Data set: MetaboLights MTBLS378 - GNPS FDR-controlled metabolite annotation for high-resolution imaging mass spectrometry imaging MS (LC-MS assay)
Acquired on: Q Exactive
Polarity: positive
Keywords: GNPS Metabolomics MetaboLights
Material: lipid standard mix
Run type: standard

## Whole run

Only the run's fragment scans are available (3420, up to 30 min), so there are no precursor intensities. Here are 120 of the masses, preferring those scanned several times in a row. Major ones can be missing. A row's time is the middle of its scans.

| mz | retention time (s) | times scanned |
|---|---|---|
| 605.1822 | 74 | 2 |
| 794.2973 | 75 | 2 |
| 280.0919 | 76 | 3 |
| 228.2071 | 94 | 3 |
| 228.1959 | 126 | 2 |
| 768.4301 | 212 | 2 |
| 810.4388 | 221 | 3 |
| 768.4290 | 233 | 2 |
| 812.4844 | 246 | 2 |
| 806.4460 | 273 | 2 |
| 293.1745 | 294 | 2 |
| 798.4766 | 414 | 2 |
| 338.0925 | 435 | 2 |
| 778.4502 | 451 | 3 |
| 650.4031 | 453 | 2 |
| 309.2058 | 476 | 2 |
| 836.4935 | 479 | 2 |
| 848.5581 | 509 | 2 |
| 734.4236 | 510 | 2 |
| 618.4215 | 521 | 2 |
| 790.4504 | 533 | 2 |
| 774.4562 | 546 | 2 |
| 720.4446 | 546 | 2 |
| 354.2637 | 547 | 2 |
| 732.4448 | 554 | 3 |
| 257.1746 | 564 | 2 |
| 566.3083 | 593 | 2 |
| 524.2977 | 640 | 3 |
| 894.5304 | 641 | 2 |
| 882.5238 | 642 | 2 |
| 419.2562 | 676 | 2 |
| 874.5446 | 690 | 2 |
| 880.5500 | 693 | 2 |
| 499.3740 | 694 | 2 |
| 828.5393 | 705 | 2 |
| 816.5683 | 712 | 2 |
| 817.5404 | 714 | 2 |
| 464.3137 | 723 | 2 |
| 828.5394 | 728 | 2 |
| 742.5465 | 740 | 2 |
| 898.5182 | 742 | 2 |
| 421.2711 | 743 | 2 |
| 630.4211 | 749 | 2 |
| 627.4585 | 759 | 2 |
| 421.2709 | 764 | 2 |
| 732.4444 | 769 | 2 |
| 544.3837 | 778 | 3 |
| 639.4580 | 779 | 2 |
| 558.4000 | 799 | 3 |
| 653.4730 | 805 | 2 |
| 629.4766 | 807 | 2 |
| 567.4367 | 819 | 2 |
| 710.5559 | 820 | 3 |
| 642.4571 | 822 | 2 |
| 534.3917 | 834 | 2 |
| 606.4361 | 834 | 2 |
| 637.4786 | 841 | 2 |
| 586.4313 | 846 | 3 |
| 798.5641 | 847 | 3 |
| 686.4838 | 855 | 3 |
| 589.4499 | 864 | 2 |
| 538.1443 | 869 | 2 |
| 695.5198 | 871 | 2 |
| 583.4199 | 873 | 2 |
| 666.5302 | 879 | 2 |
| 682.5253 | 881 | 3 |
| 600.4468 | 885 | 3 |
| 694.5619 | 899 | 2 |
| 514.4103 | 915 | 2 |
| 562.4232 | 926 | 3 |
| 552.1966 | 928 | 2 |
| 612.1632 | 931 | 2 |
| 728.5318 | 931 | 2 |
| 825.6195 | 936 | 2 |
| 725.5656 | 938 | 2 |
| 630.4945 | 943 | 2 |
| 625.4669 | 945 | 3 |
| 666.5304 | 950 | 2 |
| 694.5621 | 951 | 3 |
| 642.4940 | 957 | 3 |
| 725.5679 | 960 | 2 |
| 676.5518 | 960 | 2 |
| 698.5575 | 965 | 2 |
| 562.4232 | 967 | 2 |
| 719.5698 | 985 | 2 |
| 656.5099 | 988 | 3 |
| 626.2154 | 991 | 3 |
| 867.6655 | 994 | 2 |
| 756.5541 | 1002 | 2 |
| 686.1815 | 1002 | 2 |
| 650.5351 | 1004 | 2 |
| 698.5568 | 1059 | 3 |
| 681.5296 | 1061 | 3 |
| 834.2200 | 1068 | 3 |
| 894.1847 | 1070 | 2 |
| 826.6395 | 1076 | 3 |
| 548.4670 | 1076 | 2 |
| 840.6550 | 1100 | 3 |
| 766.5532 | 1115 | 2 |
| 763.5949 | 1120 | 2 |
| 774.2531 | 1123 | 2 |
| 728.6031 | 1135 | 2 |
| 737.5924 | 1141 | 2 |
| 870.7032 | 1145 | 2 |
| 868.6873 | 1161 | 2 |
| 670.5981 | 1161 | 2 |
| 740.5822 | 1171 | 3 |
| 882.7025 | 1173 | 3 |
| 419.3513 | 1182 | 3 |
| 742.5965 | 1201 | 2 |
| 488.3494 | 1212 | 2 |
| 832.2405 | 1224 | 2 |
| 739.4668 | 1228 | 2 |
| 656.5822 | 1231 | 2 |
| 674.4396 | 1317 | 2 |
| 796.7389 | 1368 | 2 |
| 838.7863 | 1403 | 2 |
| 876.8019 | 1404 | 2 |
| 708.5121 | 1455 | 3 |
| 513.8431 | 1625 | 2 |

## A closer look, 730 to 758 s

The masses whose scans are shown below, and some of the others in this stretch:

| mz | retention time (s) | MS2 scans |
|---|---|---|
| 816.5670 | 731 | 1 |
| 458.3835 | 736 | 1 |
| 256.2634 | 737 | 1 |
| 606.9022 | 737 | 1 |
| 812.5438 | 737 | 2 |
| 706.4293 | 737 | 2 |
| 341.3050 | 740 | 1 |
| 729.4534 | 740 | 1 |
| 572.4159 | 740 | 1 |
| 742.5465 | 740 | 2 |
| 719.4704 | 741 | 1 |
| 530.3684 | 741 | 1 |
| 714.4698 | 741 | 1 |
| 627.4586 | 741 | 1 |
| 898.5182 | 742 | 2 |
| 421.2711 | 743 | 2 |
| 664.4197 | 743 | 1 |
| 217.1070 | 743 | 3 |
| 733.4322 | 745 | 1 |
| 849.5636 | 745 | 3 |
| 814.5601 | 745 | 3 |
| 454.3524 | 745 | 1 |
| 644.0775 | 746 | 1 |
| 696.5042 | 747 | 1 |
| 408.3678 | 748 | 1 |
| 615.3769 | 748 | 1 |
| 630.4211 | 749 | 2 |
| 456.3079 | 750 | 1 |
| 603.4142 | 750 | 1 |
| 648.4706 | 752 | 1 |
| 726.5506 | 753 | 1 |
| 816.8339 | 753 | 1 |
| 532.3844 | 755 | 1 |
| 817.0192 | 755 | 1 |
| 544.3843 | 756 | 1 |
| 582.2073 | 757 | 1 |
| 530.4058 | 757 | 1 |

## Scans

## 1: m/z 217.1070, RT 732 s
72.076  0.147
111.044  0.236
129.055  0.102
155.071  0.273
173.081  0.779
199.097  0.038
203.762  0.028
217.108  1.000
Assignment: Tentatively Lactone G (AA-DEG), O=C1CCCCC(=O)OCCOCCO1 or a related isomer (C10H16O5, [M+H]+). Confidence 0.63.
Fragment ions:
  217.108: C10H17O5+ precursor
  199.097: C10H15O4+ (H2O lost)
  173.081: C8H13O4+ (C2H4O lost)
  155.071: C8H11O3+ (C2H6O2 lost)
  129.055: C6H9O3+ (C4H8O2 lost)
  111.044: C6H7O2+ (C4H10O3 lost)
Structure candidates, most likely first:
  Lactone G (AA-DEG), O=C1CCCCC(=O)OCCOCCO1 as [M+H]+: 0.32
  bis(2-hydroxyethyl) hexanedioate, O=C(CCCCC(=O)OCCO)OCCO as [M+H-H2O]+: 0.07
  6-[2-(2-hydroxyethoxy)ethoxy]-6-oxohexanoic acid, O=C(O)CCCCC(=O)OCCOCCO as [M+H-H2O]+: 0.06
  none of these: 0.55

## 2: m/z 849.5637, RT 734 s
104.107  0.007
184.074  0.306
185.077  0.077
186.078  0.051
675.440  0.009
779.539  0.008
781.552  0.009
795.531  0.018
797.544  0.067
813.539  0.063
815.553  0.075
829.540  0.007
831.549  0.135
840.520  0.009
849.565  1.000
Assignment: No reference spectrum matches. Formula: undetermined. Losses from the precursor: H2O to 831.549, 2 H2O to 813.539.

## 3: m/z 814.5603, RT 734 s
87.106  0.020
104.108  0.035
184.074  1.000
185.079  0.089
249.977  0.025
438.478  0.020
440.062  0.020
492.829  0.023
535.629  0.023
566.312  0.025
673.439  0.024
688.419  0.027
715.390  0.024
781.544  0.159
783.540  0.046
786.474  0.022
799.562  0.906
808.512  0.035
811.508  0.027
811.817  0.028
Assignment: Best ion formula, uncertain: C44H81NO10P+.

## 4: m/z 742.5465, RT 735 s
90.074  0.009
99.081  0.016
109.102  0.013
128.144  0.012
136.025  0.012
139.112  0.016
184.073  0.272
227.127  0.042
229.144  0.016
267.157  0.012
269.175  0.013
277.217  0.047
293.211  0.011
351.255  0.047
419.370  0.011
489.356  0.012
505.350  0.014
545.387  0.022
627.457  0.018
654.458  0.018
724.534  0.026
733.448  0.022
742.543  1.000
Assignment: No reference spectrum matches. Formula: undetermined. Low-mass fragments fit 139.112 C9H15O+, 99.081 C6H11O+.

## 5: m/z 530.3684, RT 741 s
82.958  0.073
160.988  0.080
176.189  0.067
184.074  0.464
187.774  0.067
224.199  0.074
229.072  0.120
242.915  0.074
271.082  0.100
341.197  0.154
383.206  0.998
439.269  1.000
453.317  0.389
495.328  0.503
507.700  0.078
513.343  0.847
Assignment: Level 4: C27H49N5O4 | [M+Na]+.
Fragment ions:
  513.343: C27H46N4NaO4+ (NH3 lost)
  341.197: C19H28NNaO3+•
  229.072: C11H9N4O2+
  224.199: C12H27NNaO+

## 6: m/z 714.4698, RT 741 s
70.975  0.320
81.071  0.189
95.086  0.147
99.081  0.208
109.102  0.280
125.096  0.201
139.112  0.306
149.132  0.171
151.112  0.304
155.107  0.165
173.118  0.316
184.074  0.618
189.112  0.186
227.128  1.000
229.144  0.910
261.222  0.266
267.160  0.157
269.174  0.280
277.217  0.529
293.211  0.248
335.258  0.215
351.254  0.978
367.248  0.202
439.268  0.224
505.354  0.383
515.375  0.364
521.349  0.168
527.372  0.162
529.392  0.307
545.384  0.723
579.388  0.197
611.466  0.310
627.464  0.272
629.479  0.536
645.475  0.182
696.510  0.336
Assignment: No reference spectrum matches. Formula: undetermined. Low-mass fragments fit 173.118 C9H17O3+, 155.107 C9H15O2+, 151.112 C10H15O+, 149.132 C11H17+, 139.112 C9H15O+, 125.096 C8H13O+, 109.102 C8H13+, 99.081 C6H11O+, 95.086 C7H11+, 81.071 C6H9+.

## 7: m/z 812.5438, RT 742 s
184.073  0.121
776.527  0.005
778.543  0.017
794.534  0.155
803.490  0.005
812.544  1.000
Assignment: Best ion formula, uncertain: C44H79NO10P+. This scan alone may not settle the call. Confidence 0.85.
Fragment ions:
  812.544: C44H79NO10P+ precursor
  794.534: C44H77NO9P+ (H2O lost)

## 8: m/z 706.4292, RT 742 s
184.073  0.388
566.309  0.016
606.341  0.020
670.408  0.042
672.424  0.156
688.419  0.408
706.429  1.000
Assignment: Best ion formula, uncertain: C35H65NO11P+.
Fragment ions:
  706.429: C35H65NO11P+ precursor
  688.419: C35H63NO10P+ (H2O lost)
  670.408: C35H61NO9P+ (2 H2O lost)
  606.341: C29H53NO10P+ (C6H12O lost)

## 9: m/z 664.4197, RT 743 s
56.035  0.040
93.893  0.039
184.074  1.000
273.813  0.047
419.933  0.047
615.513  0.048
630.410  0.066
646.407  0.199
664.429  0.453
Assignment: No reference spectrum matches. Candidate ion formulas, none certain: C35H58N3O9+ 0.09. Losses from the precursor: H2O to 646.407.

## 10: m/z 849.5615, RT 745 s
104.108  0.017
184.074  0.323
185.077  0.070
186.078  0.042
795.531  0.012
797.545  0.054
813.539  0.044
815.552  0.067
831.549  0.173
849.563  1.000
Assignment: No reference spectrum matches. Formula: undetermined. Losses from the precursor: H2O to 831.549, 2 H2O to 813.539. Low-mass fragments fit 104.108 C5H14NO+.

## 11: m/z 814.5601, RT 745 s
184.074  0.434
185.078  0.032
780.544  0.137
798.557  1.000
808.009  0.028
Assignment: Best ion formula, uncertain: C44H81NO10P+. This scan alone may not settle the call.

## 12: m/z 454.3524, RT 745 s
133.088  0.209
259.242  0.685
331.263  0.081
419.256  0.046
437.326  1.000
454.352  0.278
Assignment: Best ion formula, uncertain: C26H48NO5+. Confidence 0.82.
Fragment ions:
  454.352: C26H48NO5+ precursor
  437.326: C26H45O5+ (NH3 lost)
  259.242: C19H31+ (C7H17NO5 lost)

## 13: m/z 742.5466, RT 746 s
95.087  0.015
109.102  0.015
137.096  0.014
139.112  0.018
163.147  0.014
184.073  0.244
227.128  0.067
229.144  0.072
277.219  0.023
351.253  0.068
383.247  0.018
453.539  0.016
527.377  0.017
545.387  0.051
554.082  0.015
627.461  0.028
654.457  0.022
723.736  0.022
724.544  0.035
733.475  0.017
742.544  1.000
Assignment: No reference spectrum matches. Formula: undetermined. Low-mass fragments fit 139.112 C9H15O+, 137.096 C9H13O+.

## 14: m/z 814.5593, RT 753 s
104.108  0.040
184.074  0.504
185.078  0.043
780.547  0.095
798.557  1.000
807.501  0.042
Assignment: Best ion formula, uncertain: C44H81NO10P+. This scan alone may not settle the call.

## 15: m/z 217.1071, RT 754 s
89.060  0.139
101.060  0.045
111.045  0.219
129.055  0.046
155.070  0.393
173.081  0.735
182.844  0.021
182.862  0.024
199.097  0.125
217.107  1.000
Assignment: Best ion formula, uncertain: C10H17O5+. This scan alone may not settle the call. Confidence 0.77.
Fragment ions:
  217.107: C10H17O5+ precursor
  199.097: C10H15O4+ (H2O lost)
  173.081: C8H13O4+ (C2H4O lost)
  155.070: C8H11O3+ (C2H6O2 lost)
  129.055: C6H9O3+ (C4H8O2 lost)
  111.045: C6H7O2+ (C4H10O3 lost)
  101.060: C5H9O2+ (C5H8O3 lost)
  89.060: C4H9O2+ (C6H8O3 lost)
Structure candidates for C10H16O5 [M+H]+, most likely first:
  Lactone G (AA-DEG), O=C1CCCCC(=O)OCCOCCO1: 0.45
  none of these: 0.55

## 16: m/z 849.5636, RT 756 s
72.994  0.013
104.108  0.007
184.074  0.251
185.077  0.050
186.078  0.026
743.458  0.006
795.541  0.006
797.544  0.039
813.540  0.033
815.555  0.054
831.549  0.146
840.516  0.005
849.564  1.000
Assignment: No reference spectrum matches. Formula: undetermined. Losses from the precursor: H2O to 831.549, 2 H2O to 813.540.

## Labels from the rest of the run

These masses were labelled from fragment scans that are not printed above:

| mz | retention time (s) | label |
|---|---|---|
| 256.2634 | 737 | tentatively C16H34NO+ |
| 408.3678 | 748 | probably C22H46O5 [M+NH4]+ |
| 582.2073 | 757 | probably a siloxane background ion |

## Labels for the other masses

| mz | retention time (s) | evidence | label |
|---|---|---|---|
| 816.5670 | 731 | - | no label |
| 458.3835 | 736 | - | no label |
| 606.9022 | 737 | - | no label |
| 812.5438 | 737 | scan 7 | tentatively C44H79NO10P+ |
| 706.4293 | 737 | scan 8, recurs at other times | tentatively C35H65NO11P+ (perhaps background, or a peak's tail) |
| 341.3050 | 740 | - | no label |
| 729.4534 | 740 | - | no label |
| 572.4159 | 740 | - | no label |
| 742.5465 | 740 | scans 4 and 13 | no label |
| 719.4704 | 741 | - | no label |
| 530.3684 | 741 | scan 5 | probably C27H49N5O4 [M+Na]+ |
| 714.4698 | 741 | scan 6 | no label |
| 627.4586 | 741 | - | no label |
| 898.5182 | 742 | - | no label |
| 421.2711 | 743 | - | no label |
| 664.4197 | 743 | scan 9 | no label |
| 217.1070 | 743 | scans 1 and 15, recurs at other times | tentatively Lactone G (AA-DEG) or an isomer, C10H16O5 [M+H]+, usually a lab contaminant (perhaps background, or a peak's tail) |
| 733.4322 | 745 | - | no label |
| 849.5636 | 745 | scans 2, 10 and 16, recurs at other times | no label (perhaps background, or a peak's tail) |
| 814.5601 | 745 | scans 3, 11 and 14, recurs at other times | tentatively C44H81NO10P+ (perhaps background, or a peak's tail) |
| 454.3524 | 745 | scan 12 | tentatively C26H48NO5+ |
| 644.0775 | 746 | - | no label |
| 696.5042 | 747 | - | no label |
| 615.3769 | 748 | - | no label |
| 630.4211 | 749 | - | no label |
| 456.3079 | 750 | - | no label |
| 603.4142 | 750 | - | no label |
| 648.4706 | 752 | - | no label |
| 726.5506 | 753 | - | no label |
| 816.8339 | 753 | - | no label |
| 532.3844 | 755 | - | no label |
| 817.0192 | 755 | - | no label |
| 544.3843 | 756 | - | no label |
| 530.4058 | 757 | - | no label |